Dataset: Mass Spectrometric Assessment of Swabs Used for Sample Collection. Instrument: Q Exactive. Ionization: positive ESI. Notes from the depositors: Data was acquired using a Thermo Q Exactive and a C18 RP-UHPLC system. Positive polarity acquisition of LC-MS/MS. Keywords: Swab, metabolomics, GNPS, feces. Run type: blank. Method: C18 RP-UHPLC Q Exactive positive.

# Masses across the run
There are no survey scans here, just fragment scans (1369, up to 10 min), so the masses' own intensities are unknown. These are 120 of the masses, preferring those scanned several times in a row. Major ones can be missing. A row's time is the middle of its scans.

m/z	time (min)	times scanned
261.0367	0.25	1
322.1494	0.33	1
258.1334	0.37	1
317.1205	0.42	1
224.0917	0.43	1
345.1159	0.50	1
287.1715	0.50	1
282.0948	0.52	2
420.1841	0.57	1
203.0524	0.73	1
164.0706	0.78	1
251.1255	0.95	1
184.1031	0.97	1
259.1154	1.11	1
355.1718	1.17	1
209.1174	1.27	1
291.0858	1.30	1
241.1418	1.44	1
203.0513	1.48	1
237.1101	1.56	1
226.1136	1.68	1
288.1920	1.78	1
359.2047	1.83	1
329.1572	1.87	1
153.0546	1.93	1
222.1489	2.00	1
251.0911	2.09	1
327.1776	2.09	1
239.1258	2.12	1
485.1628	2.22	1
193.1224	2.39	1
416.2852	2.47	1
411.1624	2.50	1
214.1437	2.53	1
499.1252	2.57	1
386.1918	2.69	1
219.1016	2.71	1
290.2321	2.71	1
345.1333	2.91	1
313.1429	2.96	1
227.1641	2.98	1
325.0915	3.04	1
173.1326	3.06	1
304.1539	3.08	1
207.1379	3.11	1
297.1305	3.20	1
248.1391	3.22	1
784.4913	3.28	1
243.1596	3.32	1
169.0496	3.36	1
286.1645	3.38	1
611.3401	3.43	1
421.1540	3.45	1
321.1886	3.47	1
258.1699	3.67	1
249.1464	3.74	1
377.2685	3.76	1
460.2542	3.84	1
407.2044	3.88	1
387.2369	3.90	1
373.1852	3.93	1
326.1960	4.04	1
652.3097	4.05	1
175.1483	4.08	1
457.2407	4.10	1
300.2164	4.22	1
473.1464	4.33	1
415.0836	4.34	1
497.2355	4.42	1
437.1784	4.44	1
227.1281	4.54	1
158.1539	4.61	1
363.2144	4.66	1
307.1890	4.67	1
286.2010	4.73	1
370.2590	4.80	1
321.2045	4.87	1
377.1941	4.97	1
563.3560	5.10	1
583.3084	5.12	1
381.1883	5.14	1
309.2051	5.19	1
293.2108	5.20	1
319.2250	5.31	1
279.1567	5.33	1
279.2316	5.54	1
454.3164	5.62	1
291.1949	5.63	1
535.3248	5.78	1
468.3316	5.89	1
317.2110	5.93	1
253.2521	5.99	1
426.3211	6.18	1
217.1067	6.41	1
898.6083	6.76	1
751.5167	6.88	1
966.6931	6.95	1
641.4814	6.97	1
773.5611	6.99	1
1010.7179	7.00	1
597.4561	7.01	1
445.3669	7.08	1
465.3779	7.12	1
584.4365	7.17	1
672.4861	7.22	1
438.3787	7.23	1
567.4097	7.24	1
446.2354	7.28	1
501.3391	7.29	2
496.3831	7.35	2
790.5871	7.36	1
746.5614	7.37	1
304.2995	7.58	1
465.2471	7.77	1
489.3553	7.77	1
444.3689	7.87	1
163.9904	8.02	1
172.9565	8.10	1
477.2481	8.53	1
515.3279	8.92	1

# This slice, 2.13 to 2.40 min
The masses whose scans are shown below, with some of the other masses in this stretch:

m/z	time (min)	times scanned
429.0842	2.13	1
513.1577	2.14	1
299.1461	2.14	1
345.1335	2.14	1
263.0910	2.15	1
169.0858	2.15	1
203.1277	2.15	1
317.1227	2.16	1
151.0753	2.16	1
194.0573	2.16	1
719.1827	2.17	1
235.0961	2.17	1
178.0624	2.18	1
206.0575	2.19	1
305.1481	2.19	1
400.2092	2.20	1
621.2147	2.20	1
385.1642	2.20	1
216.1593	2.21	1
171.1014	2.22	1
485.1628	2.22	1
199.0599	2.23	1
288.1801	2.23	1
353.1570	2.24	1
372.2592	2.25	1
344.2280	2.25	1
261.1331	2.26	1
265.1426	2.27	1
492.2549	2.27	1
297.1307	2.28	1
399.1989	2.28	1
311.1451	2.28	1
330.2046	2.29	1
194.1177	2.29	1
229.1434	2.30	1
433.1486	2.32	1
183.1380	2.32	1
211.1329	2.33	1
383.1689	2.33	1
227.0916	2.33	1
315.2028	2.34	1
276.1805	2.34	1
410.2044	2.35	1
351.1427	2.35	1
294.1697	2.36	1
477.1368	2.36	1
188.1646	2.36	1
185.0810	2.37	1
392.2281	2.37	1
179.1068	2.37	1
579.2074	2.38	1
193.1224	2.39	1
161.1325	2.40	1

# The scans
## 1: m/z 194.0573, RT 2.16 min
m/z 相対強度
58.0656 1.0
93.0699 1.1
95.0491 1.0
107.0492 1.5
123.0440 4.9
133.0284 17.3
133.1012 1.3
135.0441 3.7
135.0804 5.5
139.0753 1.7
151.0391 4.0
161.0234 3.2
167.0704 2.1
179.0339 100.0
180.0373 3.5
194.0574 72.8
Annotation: Reads as calcium adduct ion (CaC4H14N2O4+). Confidence 0.63.

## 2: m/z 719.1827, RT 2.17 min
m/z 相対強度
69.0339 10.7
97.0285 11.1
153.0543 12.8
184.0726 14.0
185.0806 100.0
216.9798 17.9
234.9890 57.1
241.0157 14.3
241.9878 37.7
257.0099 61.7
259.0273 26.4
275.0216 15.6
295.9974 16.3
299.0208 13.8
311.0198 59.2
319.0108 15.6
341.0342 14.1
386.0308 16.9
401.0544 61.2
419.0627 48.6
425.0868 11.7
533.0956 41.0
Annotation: Low-mass fragments fit 153.0543 C8H9O3+, 97.0285 C5H5O2+, 69.0339 C4H5O+.

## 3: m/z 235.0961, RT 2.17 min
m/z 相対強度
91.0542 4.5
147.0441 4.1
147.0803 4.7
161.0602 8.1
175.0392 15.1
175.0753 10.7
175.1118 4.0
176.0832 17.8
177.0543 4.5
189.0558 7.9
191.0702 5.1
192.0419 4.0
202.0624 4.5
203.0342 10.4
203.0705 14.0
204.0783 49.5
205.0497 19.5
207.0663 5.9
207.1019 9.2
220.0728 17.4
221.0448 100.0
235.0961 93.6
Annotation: The ion is C13H15O4+. Confidence 1.00.
Assigned peaks: 235.0961: precursor; 220.0728: C12H12O4+•; 207.1019: C12H15O3+ loss of CO; 205.0497: C11H9O4+ loss of C2H6; 204.0783: C12H12O3+•; 203.0705: C12H11O3+ loss of CH4O; 191.0702: C11H11O3+ loss of C2H4O; 177.0543: C10H9O3+ loss of C3H6O; 176.0832: C11H12O2+•; 175.0753: C11H11O2+ loss of C2H4O2; 175.0392: C10H7O3+ loss of C3H8O; 161.0602: C10H9O2+ loss of C3H6O2; 147.0803: C10H11O+ loss of C3H4O3; 147.0441: C9H7O2+ loss of C4H8O2; 91.0542: C7H7+
Ranked candidates for C13H16O5 [M+H-H2O]+: Methyl 3,4,5-trimethoxycinnamate, COC(=O)C=Cc1cc(OC)c(OC)c(OC)c1: 0.15; none of these: 0.85

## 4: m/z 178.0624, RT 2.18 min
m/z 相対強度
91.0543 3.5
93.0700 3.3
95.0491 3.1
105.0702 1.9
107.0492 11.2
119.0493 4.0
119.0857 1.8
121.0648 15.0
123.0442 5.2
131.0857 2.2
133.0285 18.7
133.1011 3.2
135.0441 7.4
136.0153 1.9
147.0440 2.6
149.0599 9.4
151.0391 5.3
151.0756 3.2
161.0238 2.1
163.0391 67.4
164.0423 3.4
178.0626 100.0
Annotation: The ion is best explained as C10H10O3+.
Assigned peaks: 178.0626: precursor; 163.0391: C9H7O3+ loss of CH3; 151.0391: C8H7O3+ loss of C2H3; 149.0599: C9H9O2+ loss of CHO; 135.0441: C8H7O2+ loss of C2H3O; 133.0285: C8H5O2+ loss of C2H5O; 123.0442: C7H7O2+ loss of C3H3O; 121.0648: C8H9O+ loss of C2HO2; 119.0493: C8H7O+ loss of C2H3O2; 107.0492: C7H7O+ loss of C3H3O2; 95.0491: C6H7O+ loss of C4H3O2; 93.0700: C7H9+ loss of C3HO3; 91.0543: C7H7+ loss of C3H3O3

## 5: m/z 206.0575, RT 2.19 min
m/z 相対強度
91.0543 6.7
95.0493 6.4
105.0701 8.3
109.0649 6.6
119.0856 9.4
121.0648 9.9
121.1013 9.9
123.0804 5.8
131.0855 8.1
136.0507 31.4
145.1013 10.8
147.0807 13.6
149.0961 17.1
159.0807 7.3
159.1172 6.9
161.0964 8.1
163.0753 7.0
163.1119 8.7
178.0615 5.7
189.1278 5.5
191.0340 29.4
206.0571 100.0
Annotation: Low-mass fragments fit 123.0804 C8H11O+, 109.0649 C7H9O+, 95.0493 C6H7O+, 91.0543 C7H7+. Often a marker: 91.0543 (benzyl or tropylium); isomers are possible.

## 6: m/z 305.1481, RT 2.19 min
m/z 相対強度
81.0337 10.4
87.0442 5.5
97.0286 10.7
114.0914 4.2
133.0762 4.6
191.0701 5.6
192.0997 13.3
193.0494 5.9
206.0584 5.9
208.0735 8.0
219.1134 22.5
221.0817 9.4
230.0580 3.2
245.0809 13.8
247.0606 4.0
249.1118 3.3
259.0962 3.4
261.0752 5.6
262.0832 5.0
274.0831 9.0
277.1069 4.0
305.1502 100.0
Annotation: Low-mass fragments fit 133.0762 C8H9N2+, 114.0914 C6H12NO+, 97.0286 C5H5O2+, 87.0442 C4H7O2+, 81.0337 C5H5O+.

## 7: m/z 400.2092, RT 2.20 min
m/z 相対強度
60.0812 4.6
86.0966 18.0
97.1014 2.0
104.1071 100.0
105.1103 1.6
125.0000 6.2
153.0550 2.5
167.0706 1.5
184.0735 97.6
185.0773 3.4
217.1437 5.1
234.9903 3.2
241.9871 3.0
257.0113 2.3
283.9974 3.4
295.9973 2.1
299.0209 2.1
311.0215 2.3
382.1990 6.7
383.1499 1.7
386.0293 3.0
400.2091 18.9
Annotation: Tentatively the lipid LPC 8:0;O (C16H34NO8P, [M+H]+). Confidence 0.62.
Assigned peaks: 400.2091: precursor; 382.1990: C16H33NO7P+ loss of H2O; 217.1437: C11H21O4+; 184.0735: C5H15NO4P+; 125.0000: C2H6O4P+; 104.1071: C5H14NO+; 86.0966: C5H12N+; 60.0812: C3H10N+

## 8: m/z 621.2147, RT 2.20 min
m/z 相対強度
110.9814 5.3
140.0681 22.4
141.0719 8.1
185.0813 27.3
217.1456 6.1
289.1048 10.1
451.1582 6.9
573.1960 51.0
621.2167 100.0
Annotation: The ion is C28H38NaO14+. This scan alone may not settle the call. Confidence 0.91.
Assigned peaks: 621.2167: precursor; 573.1960: C27H34NaO12+ loss of CH4O2; 451.1582: C20H28NaO10+; 289.1048: C14H18NaO5+; 185.0813: C9H13O4+

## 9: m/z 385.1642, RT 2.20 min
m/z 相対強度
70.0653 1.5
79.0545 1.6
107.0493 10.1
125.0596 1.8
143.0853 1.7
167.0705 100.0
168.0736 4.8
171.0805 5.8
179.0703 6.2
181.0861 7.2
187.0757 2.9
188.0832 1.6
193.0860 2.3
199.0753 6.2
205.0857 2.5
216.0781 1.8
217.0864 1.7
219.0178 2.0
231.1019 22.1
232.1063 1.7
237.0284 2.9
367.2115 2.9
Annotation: The ion is C22H25O6+. Confidence 0.99.
Assigned peaks: 231.1019: C14H15O3+; 199.0753: C13H11O2+; 181.0861: C10H13O3+; 179.0703: C10H11O3+; 171.0805: C12H11O+; 167.0705: C9H11O3+; 107.0493: C7H7O+

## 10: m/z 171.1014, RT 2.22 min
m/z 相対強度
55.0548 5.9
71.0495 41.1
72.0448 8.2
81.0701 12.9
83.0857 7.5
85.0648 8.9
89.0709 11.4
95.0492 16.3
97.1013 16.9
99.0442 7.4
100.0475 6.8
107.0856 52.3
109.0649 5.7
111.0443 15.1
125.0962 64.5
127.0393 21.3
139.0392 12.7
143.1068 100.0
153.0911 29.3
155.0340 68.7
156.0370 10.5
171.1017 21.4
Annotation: Likely formula C9H14O3 ([M+H]+, ion C9H15O3+). Confidence 0.86.
Assigned peaks: 171.1017: precursor; 153.0911: C9H13O2+ loss of H2O; 143.1068: C8H15O2+ loss of CO; 127.0393: C6H7O3+ loss of C3H8; 125.0962: C8H13O+ loss of CH2O2; 111.0443: C6H7O2+ loss of C3H8O; 109.0649: C7H9O+ loss of C2H6O2; 107.0856: C8H11+ loss of CH2O2 + H2O; 99.0442: C5H7O2+ loss of C4H8O; 97.1013: C7H13+ loss of C2H2O3; 95.0492: C6H7O+ loss of C3H8O2; 85.0648: C5H9O+ loss of C4H6O2; 83.0857: C6H11+ loss of C3H4O3; 81.0701: C6H9+ loss of C3H6O3; 71.0495: C4H7O+; 55.0548: C4H7+
Ranked candidates for C9H14O3 [M+H]+: 3-butyl-5-hydroxy-5-methylfuran-2-one, CCCCC1=CC(C)(O)OC1=O: 0.06; 4-butyl-3-hydroxy-2-methyl-2H-furan-5-one, CCCCC1=C(O)C(C)OC1=O: 0.04; 5-pentanoyloxolan-2-one, CCCCC(=O)C1CCC(=O)O1: 0.04; none of these: 0.86

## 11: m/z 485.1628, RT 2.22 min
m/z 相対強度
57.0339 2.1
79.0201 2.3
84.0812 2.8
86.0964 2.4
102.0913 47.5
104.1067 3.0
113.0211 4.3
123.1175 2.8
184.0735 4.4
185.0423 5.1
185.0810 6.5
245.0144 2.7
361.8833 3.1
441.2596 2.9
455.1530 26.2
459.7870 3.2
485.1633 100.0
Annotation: Losses from the precursor: CH2O to 455.1530. Low-mass fragments fit 123.1175 C9H15+, 104.1067 C5H14NO+, 102.0913 C5H12NO+, 86.0964 C5H12N+, 84.0812 C5H10N+.

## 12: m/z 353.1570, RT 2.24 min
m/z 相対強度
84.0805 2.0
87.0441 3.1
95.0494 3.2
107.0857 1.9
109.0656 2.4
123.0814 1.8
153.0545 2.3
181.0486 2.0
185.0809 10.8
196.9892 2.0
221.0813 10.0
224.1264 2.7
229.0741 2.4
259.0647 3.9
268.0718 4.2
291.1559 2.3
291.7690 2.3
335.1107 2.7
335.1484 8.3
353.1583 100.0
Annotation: Low-mass fragments fit 153.0545 C8H9O3+, 107.0857 C8H11+, 95.0494 C6H7O+, 87.0441 C4H7O2+, 84.0805 C5H10N+. Often a marker: 84.0805 (lysine or pipecolate immonium); isomers are possible.

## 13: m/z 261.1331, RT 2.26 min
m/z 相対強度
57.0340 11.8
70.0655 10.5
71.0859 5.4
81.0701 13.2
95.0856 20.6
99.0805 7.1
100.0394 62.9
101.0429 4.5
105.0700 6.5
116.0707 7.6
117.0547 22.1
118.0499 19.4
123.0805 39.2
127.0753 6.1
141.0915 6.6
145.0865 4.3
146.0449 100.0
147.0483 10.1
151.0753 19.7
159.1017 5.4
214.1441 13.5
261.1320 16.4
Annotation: Losses from the precursor: C6H12O6 to 81.0701. Low-mass fragments fit 159.1017 C8H15O3+, 141.0915 C8H13O2+, 127.0753 C7H11O2+, 123.0805 C8H11O+, 117.0547 C5H9O3+, 116.0707 C5H10NO2+, 100.0394 C4H6NO2+, 99.0805 C6H11O+, 95.0856 C7H11+, 81.0701 C6H9+, 71.0859 C5H11+, 70.0655 C4H8N+, 57.0340 C3H5O+.

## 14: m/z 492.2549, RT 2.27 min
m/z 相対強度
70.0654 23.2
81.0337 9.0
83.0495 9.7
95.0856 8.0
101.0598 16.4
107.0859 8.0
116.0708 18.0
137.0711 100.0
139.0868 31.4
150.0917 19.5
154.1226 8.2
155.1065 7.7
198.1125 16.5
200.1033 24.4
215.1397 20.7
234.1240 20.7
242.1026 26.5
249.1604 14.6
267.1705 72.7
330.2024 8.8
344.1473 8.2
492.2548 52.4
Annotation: Ranked ion formulas (unconfirmed): C21H38N3O10+ 0.79. The first would be C21H37N3O10 as [M+H]+. Under C21H38N3O10+: peaks explained: 330.2024 C15H28N3O5+, 267.1705 C14H23N2O3+, 249.1604 C14H21N2O2+, 242.1026 C11H16NO5+, 234.1240 C12H16N3O2+, 215.1397 C10H19N2O3+, 200.1033 C8H14N3O3+, 198.1125 C10H16NO3+, 155.1065 C9H15O2+, 154.1226 C9H16NO+, 150.0917 C9H12NO+, 139.0868 C7H11N2O+, 137.0711 C7H9N2O+, 116.0708 C5H10NO2+, 107.0859 C8H11+, 101.0598 C5H9O2+, 95.0856 C7H11+, 83.0495 C5H7O+, 81.0337 C5H5O+, 70.0654 C4H8N+.

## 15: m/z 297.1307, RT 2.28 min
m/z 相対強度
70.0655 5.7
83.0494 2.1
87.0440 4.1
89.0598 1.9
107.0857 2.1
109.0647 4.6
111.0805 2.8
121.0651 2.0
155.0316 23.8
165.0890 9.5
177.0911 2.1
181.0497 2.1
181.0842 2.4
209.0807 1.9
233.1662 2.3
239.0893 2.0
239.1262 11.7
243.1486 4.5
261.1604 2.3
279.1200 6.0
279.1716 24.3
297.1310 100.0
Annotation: Losses from the precursor: H2O to 279.1200, C5H8O4 to 165.0890. Low-mass fragments fit 121.0651 C8H9O+, 111.0805 C7H11O+, 109.0647 C7H9O+, 107.0857 C8H11+, 89.0598 C4H9O2+, 87.0440 C4H7O2+, 83.0494 C5H7O+, 70.0655 C4H8N+. Often a marker: 70.0655 (proline immonium); isomers are possible.

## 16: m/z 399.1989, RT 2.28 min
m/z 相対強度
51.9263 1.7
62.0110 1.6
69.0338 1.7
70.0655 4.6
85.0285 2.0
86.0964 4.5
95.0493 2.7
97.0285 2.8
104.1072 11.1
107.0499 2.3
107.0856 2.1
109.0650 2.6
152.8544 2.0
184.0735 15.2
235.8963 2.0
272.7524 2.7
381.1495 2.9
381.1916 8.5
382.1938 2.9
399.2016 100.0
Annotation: Low-mass fragments fit 109.0650 C7H9O+, 107.0856 C8H11+, 104.1072 C5H14NO+, 97.0285 C5H5O2+, 95.0493 C6H7O+, 86.0964 C5H12N+, 85.0285 C4H5O2+, 70.0655 C4H8N+, 69.0338 C4H5O+. Often a marker: 104.1072 (choline), 70.0655 (proline immonium); isomers are possible.

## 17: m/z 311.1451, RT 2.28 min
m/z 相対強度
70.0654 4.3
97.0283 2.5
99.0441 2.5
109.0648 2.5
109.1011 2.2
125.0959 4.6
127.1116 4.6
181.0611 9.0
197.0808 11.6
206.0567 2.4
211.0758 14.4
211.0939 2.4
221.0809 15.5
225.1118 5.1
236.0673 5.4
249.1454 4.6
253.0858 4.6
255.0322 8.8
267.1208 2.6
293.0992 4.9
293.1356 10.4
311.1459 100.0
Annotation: Losses from the precursor: H2O to 293.1356. Low-mass fragments fit 127.1116 C8H15O+, 125.0959 C8H13O+, 109.1011 C8H13+, 109.0648 C7H9O+, 99.0441 C5H7O2+, 97.0283 C5H5O2+, 70.0654 C4H8N+. Often a marker: 70.0654 (proline immonium); isomers are possible.

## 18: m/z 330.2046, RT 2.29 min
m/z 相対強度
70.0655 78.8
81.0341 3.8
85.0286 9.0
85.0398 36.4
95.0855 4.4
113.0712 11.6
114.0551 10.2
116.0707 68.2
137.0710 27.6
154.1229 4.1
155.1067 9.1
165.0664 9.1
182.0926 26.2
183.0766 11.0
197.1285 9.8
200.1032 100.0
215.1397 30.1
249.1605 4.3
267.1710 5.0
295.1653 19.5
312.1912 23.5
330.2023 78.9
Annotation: Low-mass fragments fit 155.1067 C9H15O2+, 137.0710 C7H9N2O+, 116.0707 C5H10NO2+, 114.0551 C5H8NO2+, 113.0712 C5H9N2O+, 85.0398 C3H5N2O+, 85.0286 C4H5O2+, 70.0655 C4H8N+. Often a marker: 70.0655 (proline immonium); isomers are possible.

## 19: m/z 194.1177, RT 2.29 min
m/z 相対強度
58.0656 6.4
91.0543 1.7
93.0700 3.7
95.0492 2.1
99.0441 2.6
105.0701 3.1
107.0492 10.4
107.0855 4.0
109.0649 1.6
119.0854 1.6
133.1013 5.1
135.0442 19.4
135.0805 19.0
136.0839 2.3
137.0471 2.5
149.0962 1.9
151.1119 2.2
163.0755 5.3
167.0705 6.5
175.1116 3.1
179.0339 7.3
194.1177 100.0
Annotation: Likely formula C11H15NO2 ([M+H]+, ion C11H16NO2+). Confidence 0.85.
Assigned peaks: 194.1177: precursor; 163.0755: C10H11O2+ loss of CH5N; 151.1119: C10H15O+ loss of HNCO; 149.0962: C10H13O+ loss of CH3NO; 135.0805: C9H11O+ loss of C2H5NO; 135.0442: C8H7O2+ loss of C3H9N; 133.1013: C10H13+ loss of CH3NO2; 119.0854: C9H11+ loss of C2H5NO2; 109.0649: C7H9O+ loss of C4H7NO; 107.0855: C8H11+ loss of C3H5NO2; 107.0492: C7H7O+ loss of C4H9NO; 105.0701: C8H9+ loss of C3H7NO2; 99.0441: C5H7O2+ loss of C6H9N; 95.0492: C6H7O+ loss of C5H9NO; 93.0700: C7H9+; 91.0543: C7H7+; 58.0656: C3H8N+
Ranked candidates for C11H15NO2 [M+H]+: 3,4-Methylenedioxy-N-methylamphetamine (MDMA), CNC(C)Cc1ccc2c(c1)OCO2: 0.27; none of these: 0.73

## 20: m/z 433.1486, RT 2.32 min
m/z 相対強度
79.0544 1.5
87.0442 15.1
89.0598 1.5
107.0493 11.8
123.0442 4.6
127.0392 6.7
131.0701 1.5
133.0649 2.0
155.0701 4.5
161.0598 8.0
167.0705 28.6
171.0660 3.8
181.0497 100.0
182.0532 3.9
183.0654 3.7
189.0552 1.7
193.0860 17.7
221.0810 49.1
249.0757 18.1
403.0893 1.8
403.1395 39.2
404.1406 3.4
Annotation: The ion is C22H25O9+. Confidence 0.96.
Assigned peaks: 403.1395: C21H23O8+ loss of CH2O; 249.0757: C13H13O5+; 221.0810: C12H13O4+; 193.0860: C11H13O3+; 181.0497: C9H9O4+; 167.0705: C9H11O3+; 161.0598: C10H9O2+; 155.0701: C8H11O3+; 127.0392: C6H7O3+; 123.0442: C7H7O2+; 107.0493: C7H7O+; 87.0442: C4H7O2+

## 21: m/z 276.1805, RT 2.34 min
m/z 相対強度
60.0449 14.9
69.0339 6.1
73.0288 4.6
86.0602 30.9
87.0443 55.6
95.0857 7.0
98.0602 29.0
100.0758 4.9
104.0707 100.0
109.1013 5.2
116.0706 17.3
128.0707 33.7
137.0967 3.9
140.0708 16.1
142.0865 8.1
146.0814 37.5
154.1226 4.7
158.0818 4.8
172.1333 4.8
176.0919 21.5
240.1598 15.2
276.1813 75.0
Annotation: The ion is C13H26NO5+. Confidence 0.99. Likely class: Carboxylic acids and derivatives.
Assigned peaks: 276.1813: precursor; 240.1598: C13H22NO3+ loss of 2 H2O; 176.0919: C7H14NO4+; 172.1333: C9H18NO2+; 158.0818: C7H12NO3+; 154.1226: C9H16NO+; 146.0814: C6H12NO3+; 142.0865: C7H12NO2+; 140.0708: C7H10NO2+; 128.0707: C6H10NO2+; 116.0706: C5H10NO2+; 109.1013: C8H13+; 104.0707: C4H10NO2+; 100.0758: C5H10NO+; 98.0602: C5H8NO+; 95.0857: C7H11+; 87.0443: C4H7O2+; 86.0602: C4H8NO+; 73.0288: C3H5O2+; 69.0339: C4H5O+; 60.0449: C2H6NO+

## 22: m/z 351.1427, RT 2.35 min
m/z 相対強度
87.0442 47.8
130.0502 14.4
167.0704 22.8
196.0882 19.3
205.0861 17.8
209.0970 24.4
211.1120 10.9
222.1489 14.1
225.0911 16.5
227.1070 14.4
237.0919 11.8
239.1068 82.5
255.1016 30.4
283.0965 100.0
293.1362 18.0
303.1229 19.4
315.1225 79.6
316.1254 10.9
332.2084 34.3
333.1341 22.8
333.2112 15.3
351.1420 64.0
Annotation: Losses from the precursor: 2 H2O to 315.1225, C6H10O4 to 205.0861. Ranked ion formulas (unconfirmed): C18H23O7+ 0.75. The first would be C18H22O7 as [M+H]+. Under C18H23O7+: assigned product ions: 333.1341 C18H21O6+, 315.1225 C18H19O5+, 303.1229 C17H19O5+, 283.0965 C17H15O4+, 255.1016 C16H15O3+, 239.1068 C16H15O2+, 237.0919 C16H13O2+, 227.1070 C15H15O2+, 225.0911 C15H13O2+, 211.1120 C15H15O+, 209.0970 C15H13O+, 205.0861 C12H13O3+, 167.0704 C9H11O3+, 87.0442 C4H7O2+.

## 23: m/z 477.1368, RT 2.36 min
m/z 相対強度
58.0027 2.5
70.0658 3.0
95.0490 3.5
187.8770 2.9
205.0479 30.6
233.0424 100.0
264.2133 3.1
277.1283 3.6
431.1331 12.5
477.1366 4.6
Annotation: Losses from the precursor: CH2O2 to 431.1331. Ranked ion formulas (unconfirmed): C21H26NaO11+ 0.78. The first would be C21H26O11 as [M+Na]+. Under C21H26NaO11+: assigned ions: 431.1331 C20H24NaO9+, 233.0424 C10H10NaO5+, 205.0479 C9H10NaO4+.

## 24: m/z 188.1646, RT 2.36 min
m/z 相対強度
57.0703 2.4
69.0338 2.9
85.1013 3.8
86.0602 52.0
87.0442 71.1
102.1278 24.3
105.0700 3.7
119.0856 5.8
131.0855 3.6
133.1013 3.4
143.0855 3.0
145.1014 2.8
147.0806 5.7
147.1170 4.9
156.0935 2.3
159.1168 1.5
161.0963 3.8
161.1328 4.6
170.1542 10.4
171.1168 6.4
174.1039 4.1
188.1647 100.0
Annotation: Likely formula C10H21NO2 ([M+H]+, ion C10H22NO2+). Confidence 0.97. Likely class: Carboxylic acids and derivatives.
Assigned peaks: 188.1647: precursor; 170.1542: C10H20NO+ loss of H2O; 102.1278: C6H16N+ loss of C4H6O2; 87.0442: C4H7O2+; 86.0602: C4H8NO+; 85.1013: C6H13+; 69.0338: C4H5O+
Ranked candidates for C10H21NO2 [M+H]+: 4-(hexylamino)butanoic acid, CCCCCCNCCCC(=O)O: 0.47; none of these: 0.53

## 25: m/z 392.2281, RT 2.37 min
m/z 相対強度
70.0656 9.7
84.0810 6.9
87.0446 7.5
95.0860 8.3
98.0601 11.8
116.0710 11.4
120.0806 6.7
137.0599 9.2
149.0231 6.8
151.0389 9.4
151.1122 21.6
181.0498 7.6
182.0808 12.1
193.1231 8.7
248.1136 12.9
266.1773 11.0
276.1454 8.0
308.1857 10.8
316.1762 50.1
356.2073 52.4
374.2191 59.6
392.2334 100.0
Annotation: Losses from the precursor: H2O to 374.2191, 2 H2O to 356.2073. Low-mass fragments fit 151.1122 C10H15O+, 137.0599 C8H9O2+, 120.0806 C8H10N+, 116.0710 C5H10NO2+, 98.0601 C5H8NO+, 95.0860 C7H11+, 87.0446 C4H7O2+, 84.0810 C5H10N+, 70.0656 C4H8N+. Often a marker: 70.0656 (proline immonium); isomers are possible. Ranked ion formulas (unconfirmed): C19H38NO3S2+ 0.09.

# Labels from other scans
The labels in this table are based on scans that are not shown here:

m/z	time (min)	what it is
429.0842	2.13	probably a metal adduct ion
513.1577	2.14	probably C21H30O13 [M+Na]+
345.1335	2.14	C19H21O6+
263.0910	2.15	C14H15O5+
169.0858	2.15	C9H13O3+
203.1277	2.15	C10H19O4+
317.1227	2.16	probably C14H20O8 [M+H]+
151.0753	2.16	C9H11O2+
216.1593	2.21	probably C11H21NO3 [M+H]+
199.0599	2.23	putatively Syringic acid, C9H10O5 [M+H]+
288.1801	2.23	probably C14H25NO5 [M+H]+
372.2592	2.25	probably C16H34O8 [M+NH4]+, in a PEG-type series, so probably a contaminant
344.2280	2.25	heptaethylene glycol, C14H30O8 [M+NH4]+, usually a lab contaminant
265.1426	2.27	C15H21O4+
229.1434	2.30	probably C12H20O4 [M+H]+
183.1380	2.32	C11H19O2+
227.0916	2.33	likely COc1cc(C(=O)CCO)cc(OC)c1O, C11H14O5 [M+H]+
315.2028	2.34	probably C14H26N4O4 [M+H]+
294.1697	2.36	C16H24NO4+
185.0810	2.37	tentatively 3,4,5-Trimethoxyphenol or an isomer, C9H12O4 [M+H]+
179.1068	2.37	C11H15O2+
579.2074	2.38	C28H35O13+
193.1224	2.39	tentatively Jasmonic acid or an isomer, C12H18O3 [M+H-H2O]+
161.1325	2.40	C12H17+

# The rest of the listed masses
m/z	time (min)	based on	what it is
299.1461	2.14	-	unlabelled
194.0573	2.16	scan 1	probably a calcium adduct ion
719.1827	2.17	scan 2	unlabelled
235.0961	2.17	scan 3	C13H15O4+
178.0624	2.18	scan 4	C10H10O3+
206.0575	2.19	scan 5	unlabelled
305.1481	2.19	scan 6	unlabelled
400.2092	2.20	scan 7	tentatively LPC 8:0;O, C16H34NO8P [M+H]+
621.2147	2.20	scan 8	probably C28H38NaO14+
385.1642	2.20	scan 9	C22H25O6+
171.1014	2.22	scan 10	probably C9H14O3 [M+H]+
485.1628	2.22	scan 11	unlabelled
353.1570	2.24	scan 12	unlabelled
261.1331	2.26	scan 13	unlabelled
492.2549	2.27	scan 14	unlabelled
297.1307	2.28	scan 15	unlabelled
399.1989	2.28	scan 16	unlabelled
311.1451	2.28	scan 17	unlabelled
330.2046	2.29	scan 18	unlabelled
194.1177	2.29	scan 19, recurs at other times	probably C11H15NO2 [M+H]+ (perhaps background, or a peak's tail)
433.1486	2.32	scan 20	C22H25O9+
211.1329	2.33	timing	probably [M+H]+ of the molecule that gives 193.1224 (tentatively Jasmonic acid or an isomer)
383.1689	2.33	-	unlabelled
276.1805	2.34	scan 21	C13H26NO5+
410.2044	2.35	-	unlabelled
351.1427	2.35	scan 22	unlabelled
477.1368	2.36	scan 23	unlabelled
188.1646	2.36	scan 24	probably C10H21NO2 [M+H]+
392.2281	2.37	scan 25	unlabelled

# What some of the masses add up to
- At 2.39 min, 2 masses probably come from one molecule, tentatively Jasmonic acid or an isomer (C12H18O3): 193.1224 [M+H-H2O]+ and 211.1329 [M+H]+.